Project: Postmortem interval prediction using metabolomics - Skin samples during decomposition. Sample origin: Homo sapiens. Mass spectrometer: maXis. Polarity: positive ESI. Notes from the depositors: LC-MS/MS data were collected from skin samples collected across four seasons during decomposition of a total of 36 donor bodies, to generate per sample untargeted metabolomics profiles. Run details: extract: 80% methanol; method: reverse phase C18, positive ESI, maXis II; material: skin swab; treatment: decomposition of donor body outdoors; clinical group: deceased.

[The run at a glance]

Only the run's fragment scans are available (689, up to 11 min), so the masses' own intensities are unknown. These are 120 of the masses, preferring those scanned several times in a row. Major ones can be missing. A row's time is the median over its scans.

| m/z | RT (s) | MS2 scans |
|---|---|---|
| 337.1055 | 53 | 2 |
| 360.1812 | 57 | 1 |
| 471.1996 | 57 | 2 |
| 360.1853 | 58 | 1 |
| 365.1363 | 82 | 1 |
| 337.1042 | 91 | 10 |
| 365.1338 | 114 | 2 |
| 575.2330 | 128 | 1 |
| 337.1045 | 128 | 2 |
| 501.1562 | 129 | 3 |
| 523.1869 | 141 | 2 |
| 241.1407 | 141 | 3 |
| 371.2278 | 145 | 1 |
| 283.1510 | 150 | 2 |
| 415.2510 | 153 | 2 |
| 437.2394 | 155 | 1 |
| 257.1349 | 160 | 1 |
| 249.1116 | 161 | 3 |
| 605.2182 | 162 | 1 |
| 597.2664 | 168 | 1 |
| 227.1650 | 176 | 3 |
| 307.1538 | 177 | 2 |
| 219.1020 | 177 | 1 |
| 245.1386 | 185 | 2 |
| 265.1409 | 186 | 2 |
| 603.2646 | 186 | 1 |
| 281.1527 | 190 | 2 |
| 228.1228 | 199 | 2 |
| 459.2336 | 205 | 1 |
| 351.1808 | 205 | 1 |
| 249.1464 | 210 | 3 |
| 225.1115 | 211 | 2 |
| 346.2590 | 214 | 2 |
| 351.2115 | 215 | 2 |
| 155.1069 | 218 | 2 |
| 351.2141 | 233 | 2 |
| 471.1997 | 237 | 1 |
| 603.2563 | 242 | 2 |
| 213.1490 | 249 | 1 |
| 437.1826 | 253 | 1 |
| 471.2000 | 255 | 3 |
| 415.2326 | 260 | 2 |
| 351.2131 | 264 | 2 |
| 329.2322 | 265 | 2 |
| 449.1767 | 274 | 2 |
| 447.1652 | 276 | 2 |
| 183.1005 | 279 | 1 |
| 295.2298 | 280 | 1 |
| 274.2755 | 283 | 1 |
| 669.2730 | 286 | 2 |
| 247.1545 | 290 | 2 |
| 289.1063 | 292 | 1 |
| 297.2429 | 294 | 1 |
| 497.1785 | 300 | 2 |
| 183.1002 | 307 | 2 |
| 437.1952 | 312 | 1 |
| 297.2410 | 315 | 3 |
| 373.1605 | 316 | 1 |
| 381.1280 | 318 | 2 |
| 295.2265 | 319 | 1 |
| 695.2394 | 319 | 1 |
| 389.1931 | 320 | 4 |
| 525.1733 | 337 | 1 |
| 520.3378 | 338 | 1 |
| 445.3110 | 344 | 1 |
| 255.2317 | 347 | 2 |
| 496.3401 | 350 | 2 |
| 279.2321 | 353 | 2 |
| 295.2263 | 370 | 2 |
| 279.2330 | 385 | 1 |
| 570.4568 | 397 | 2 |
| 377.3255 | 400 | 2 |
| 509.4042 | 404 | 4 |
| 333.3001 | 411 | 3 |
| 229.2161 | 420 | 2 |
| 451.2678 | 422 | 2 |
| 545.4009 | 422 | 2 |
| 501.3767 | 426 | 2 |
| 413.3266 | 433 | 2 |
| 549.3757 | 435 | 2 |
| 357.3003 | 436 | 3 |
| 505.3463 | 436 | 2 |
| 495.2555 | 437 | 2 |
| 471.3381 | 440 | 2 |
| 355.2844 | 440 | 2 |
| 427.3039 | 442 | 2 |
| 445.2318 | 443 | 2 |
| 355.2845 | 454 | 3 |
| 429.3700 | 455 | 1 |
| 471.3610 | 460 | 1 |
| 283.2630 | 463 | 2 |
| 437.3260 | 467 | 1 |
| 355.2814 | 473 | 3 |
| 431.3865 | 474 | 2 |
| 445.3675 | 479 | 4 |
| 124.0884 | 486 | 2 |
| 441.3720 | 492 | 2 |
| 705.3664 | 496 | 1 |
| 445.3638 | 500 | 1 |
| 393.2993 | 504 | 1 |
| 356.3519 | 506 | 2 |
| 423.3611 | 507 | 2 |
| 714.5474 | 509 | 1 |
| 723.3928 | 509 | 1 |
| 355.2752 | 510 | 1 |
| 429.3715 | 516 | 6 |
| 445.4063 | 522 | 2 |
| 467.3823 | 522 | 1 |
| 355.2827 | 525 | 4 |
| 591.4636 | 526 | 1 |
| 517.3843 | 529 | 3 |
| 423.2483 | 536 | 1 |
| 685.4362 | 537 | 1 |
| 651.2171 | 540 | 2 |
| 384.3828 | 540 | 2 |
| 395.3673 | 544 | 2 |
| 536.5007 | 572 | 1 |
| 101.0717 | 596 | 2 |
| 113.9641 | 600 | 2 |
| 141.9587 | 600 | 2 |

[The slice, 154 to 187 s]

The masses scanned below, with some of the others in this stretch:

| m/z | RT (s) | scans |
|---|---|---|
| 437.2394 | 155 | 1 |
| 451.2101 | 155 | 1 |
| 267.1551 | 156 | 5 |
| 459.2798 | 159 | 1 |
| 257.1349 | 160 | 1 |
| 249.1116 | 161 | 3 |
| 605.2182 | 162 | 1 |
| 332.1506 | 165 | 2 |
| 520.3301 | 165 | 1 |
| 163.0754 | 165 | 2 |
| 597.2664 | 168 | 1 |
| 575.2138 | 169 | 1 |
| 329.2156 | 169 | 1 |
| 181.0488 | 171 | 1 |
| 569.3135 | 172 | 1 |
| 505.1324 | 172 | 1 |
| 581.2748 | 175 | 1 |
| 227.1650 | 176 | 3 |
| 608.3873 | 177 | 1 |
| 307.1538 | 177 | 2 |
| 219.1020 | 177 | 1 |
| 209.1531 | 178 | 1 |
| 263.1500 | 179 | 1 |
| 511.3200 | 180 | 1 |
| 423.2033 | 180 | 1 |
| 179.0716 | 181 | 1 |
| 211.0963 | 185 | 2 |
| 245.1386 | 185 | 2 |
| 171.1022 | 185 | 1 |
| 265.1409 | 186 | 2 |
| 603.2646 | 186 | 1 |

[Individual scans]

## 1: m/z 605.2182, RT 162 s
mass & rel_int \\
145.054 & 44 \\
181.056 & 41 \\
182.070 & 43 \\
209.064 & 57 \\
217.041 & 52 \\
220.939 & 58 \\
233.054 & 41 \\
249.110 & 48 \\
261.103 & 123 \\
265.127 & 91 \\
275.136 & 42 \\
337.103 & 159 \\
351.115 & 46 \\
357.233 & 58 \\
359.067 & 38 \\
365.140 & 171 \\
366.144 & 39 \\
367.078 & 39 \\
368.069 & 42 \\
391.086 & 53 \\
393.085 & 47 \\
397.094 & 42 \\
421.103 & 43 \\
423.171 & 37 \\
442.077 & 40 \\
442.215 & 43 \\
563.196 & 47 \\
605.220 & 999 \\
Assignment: [M+Na]+ of C28H38O13; a weak lead is Lyoniresinol 9'-glucoside, COc1cc(C2c3c(cc(OC)c(O)c3OC)CC(CO)C2COC2OC(CO)C(O)C(O)C2O)cc(OC)c1O or something close to it. A better scan would help confirm this. Estimated probability 0.53.
Annotated peaks: 209.064 = C7H13O7+; 265.127 = C11H21O7+; 337.103 = C18H18NaO5+; 351.115 = C10H23O13+; 367.078 = C18H16NaO7+; 393.085 = C18H17O10+; 605.220 = C28H38NaO13+ precursor

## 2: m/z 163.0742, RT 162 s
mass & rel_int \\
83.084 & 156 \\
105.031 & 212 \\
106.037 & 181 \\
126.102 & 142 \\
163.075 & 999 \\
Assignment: The ion is C10H11O2+. A better scan would help confirm this.

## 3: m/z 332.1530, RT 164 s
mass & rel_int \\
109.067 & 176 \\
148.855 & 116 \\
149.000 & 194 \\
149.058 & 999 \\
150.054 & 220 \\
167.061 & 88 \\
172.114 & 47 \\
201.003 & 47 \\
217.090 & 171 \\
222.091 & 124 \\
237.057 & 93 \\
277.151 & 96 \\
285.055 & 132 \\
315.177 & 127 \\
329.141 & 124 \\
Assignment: Best ion formula, uncertain: C19H23O5+. What was isolated is the M+1 isotope of that ion.

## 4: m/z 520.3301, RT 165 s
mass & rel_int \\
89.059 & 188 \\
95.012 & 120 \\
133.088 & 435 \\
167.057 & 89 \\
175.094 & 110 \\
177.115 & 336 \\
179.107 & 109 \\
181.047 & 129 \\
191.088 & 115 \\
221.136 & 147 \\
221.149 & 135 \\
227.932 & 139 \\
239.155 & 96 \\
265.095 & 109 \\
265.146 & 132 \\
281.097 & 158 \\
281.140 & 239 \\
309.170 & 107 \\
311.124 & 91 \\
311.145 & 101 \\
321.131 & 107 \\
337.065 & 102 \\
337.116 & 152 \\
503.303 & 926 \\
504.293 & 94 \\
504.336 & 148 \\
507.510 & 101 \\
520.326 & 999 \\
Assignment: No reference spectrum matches. No formula scored well. Losses from the precursor: NH3 to 503.303. Low-mass fragments fit 89.059 C4H9O2+.

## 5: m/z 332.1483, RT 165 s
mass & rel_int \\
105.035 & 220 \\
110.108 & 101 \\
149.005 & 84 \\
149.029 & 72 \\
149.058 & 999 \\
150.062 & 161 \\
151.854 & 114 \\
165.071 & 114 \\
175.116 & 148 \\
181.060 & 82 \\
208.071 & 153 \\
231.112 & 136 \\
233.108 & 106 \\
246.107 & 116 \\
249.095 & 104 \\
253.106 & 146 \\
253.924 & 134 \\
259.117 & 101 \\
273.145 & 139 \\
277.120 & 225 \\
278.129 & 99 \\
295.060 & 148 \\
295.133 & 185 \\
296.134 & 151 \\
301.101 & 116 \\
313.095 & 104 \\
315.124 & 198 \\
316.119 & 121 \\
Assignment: Best ion formula, uncertain: C18H22NO5+. Much of the strong signal is not assigned to this ion.

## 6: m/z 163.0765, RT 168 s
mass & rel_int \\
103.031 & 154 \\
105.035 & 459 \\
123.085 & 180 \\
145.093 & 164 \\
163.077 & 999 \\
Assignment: Best ion formula, uncertain: C10H11O2+. A better scan would help confirm this.

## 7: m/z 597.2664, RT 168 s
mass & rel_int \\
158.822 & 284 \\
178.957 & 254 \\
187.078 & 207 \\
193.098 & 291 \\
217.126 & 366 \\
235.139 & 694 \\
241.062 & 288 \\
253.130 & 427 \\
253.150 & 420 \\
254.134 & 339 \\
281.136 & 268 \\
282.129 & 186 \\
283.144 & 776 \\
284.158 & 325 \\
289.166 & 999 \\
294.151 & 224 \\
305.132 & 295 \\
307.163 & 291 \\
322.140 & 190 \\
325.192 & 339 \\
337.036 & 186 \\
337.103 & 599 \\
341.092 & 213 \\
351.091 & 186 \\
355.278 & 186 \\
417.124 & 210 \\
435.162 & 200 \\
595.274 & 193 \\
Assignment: Best ion formula, uncertain: C26H45O15+. A better scan would help confirm this. Much of the strong signal is not assigned to this ion.

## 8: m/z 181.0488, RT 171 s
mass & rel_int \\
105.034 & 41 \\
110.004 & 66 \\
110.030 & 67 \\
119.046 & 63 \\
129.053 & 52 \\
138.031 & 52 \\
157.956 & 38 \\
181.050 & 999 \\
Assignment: Best ion formula, uncertain: C9H9O4+. A better scan would help confirm this.

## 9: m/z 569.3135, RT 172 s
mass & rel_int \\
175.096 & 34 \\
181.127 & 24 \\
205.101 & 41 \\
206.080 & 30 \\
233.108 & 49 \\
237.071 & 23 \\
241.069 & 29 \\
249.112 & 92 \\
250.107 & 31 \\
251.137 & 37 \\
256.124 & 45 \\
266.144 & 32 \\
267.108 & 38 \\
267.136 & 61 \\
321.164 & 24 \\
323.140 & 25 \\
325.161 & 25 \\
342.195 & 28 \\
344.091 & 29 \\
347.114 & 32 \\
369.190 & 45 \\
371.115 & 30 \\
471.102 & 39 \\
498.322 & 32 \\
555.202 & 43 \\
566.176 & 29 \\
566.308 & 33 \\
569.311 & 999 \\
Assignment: Best ion formula, uncertain: C24H50NaO13+. Another ion of the same compound would help confirm this.

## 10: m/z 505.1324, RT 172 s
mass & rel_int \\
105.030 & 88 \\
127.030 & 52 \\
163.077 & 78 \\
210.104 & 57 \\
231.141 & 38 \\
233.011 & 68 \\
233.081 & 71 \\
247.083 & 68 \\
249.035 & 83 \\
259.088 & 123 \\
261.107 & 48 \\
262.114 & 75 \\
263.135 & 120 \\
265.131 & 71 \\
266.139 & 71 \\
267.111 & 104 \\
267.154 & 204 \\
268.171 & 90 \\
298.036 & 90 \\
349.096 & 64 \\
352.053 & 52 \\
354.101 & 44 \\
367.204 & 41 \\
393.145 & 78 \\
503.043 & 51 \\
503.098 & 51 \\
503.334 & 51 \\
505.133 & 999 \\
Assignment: The ion is C22H26NaO12+. Another ion of the same compound would help confirm this.

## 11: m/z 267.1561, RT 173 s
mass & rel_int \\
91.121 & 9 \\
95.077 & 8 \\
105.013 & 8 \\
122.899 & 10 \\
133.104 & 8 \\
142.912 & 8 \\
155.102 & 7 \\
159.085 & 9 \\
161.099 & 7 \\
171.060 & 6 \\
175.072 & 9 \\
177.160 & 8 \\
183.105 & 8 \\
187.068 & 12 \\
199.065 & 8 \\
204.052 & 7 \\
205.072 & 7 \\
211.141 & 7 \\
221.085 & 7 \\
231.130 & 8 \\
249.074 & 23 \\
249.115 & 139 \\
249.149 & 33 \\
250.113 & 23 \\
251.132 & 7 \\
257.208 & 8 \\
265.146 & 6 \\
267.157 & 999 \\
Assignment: Best ion formula, uncertain: C15H23O4+. A better scan would help confirm this.

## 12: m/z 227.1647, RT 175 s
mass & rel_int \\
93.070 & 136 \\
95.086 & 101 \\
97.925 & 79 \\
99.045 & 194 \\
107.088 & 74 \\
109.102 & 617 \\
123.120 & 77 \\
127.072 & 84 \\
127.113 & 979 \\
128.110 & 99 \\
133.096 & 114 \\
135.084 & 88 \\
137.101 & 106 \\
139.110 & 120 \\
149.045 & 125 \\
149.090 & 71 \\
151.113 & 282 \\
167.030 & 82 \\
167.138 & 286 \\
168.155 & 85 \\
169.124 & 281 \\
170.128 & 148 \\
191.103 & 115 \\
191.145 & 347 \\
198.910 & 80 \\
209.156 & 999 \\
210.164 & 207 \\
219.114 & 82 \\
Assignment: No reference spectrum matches. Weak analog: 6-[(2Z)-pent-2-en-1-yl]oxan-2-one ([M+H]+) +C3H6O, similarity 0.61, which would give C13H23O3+. Candidate ion formulas, none certain: C13H23O3+ 0.90. If C13H23O3+: fragment formulas: 209.156 C13H21O2+, 191.145 C13H19O+, 151.113 C10H15O+, 139.110 C9H15O+, 127.113 C8H15O+, 109.102 C8H13+, 99.045 C5H7O2+, 95.086 C7H11+, 93.070 C7H9+. Losses from the precursor: H2O to 209.156, 2 H2O to 191.145.

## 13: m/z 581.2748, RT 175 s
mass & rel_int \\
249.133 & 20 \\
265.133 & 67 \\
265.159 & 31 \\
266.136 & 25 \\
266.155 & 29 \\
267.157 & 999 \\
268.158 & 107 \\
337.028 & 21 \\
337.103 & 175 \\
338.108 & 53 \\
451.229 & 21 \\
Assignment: Best ion formula, uncertain: C31H42NaO9+. A better scan would help confirm this. Estimated probability 0.54.
Annotated peaks: 337.103 = C18H18NaO5+

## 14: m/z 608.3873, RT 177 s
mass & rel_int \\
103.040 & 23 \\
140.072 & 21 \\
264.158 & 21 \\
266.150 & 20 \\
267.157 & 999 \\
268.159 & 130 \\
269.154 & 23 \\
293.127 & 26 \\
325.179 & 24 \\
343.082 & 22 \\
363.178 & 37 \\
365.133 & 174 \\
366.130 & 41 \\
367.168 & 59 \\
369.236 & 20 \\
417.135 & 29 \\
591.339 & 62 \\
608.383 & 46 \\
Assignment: Tentatively HO-PEG13-OH, OCCOCCOCCOCCOCCOCCOCCOCCOCCOCCOCCOCCOCCO (C26H54O14, [M+NH4]+). A better scan would help confirm this. Estimated probability 0.61.
Annotated peaks: 267.157 = C15H23O4+; 365.133 = C11H25O13+; 608.383 = C26H58NO14+ precursor
Possible structures for C26H54O14 [M+NH4]+ (probability): HO-PEG13-OH, OCCOCCOCCOCCOCCOCCOCCOCCOCCOCCOCCOCCOCCO, p=0.61; other, p=0.39

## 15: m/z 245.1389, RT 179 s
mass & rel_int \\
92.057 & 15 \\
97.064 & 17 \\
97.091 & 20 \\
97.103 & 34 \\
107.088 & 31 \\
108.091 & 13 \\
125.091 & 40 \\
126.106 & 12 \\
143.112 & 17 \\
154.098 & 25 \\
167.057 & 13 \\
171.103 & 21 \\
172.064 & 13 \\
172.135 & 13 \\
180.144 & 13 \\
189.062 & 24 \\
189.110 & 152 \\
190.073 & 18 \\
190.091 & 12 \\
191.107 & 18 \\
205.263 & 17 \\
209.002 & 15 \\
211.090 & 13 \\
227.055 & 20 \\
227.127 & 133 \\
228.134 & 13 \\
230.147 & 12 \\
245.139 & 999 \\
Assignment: The ion is C12H21O5+. A better scan would help confirm this. Estimated probability 0.96.
Annotated peaks: 97.064 = C6H9O+; 171.103 = C9H15O3+; 189.110 = C9H17O4+; 191.107 = C12H15O2+; 227.127 = C12H19O4+; 245.139 = C12H21O5+ precursor

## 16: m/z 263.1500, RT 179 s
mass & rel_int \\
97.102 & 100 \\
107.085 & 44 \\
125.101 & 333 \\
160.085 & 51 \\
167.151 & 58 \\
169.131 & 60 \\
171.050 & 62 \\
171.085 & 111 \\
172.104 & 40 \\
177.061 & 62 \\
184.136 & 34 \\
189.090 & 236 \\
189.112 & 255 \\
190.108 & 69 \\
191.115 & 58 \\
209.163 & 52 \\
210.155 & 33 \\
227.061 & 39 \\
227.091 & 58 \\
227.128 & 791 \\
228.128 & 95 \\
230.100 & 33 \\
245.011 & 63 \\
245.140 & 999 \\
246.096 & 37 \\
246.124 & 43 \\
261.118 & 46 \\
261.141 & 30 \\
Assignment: Ion C12H23O6+, likely [M+H]+ of C12H22O6; structure open. Estimated probability 0.92. Likely class: Hydroxy acids and derivatives. A better scan would help confirm this.
Annotated peaks: 97.102 = C7H13+; 107.085 = C8H11+; 189.112 = C9H17O4+; 227.128 = C12H19O4+; 245.140 = C12H21O5+

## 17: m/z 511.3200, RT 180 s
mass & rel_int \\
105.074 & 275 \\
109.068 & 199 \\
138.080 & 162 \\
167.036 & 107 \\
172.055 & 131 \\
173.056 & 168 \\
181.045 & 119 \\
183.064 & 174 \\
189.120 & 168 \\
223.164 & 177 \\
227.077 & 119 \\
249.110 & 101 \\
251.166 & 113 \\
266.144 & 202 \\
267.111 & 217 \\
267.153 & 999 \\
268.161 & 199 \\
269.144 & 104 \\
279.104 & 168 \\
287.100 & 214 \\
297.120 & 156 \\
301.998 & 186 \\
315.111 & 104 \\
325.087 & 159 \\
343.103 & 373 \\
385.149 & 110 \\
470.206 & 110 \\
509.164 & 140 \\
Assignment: Best ion formula, uncertain: C26H48NaO8+. A better scan would help confirm this. Much of the strong signal is not assigned to this ion.

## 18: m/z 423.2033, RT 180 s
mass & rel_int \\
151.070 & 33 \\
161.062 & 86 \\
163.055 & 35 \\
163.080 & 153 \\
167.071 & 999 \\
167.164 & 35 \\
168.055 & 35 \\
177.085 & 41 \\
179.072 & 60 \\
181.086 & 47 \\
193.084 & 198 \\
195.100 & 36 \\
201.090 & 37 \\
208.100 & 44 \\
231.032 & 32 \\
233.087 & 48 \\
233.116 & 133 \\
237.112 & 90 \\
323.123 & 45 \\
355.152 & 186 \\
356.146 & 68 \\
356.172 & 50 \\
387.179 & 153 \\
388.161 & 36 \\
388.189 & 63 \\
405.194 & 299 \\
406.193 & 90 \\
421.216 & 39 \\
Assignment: Tentatively 5,5'-Dimethoxysecoisolariciresinol, COc1cc(CC(CO)C(CO)Cc2cc(OC)c(O)c(OC)c2)cc(OC)c1O (C22H30O8, [M+H]+). Estimated probability 0.54.
Annotated peaks: 167.071 = C9H11O3+; 179.072 = C10H11O3+; 181.086 = C10H13O3+; 193.084 = C11H13O3+; 233.116 = C14H17O3+; 237.112 = C13H17O4+; 355.152 = C21H23O5+; 387.179 = C22H27O6+; 405.194 = C22H29O7+
Possible structures for C22H30O8 [M+H]+ (probability): 5,5'-Dimethoxysecoisolariciresinol, COc1cc(CC(CO)C(CO)Cc2cc(OC)c(O)c(OC)c2)cc(OC)c1O, p=0.54; other, p=0.46

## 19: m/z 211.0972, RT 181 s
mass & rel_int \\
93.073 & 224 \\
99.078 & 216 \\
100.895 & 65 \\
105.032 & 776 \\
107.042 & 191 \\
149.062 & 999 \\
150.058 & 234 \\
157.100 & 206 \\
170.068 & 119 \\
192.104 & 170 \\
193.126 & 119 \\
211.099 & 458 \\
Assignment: The ion is C11H15O4+. A better scan would help confirm this. Much of the strong signal is not assigned to this ion.

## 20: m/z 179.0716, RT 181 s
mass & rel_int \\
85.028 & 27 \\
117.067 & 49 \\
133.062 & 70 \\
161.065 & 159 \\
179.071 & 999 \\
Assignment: The ion is C10H11O3+. A better scan would help confirm this.

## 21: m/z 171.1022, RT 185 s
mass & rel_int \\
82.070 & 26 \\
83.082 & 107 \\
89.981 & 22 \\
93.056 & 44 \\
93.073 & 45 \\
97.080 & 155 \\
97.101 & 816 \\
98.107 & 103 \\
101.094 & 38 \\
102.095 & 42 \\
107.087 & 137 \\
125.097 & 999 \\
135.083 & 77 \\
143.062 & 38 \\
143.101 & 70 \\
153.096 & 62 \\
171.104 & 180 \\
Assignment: The ion is C9H15O3+. A better scan would help confirm this. Estimated probability 0.98.
Annotated peaks: 93.056 = C3H9O3+; 97.101 = C7H13+; 107.087 = C8H11+; 125.097 = C8H13O+; 171.104 = C9H15O3+ precursor

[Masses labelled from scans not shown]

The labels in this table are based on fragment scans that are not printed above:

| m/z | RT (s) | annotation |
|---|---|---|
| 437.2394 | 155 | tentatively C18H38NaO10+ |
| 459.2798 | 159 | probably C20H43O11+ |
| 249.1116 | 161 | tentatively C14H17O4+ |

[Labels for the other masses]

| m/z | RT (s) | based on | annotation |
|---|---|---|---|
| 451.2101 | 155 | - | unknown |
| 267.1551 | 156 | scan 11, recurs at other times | tentatively C15H23O4+ (perhaps background, or a peak's tail) |
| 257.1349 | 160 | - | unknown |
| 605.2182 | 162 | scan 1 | tentatively Lyoniresinol 9'-glucoside or an isomer, C28H38O13 [M+Na]+ |
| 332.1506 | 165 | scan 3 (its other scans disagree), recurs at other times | perhaps an isotope peak of C19H23O5+ (perhaps background, or a peak's tail) |
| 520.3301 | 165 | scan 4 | unknown |
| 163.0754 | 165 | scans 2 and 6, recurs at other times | probably C10H11O2+ (perhaps background, or a peak's tail) |
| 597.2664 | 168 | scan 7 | tentatively C26H45O15+ (the spectrum may be mixed) |
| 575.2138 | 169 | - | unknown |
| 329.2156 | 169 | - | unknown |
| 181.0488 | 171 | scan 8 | tentatively C9H9O4+ |
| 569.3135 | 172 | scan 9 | tentatively C24H50NaO13+ |
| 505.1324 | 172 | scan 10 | probably C22H26NaO12+ |
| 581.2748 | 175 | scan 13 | tentatively C31H42NaO9+ |
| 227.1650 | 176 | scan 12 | unknown |
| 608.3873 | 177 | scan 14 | tentatively HO-PEG13-OH, C26H54O14 [M+NH4]+, usually a lab contaminant |
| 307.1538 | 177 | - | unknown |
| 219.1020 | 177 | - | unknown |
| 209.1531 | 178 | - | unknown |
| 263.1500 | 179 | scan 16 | probably C12H22O6 [M+H]+ |
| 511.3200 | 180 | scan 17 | tentatively C26H48NaO8+ (the spectrum may be mixed) |
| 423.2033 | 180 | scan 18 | tentatively 5,5'-Dimethoxysecoisolariciresinol, C22H30O8 [M+H]+ |
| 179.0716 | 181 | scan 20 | probably C10H11O3+ |
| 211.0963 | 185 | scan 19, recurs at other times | probably C11H15O4+ (the spectrum may be mixed) (perhaps background, or a peak's tail) |
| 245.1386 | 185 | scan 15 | probably C12H21O5+ |
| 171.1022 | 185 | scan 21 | probably C9H15O3+ |
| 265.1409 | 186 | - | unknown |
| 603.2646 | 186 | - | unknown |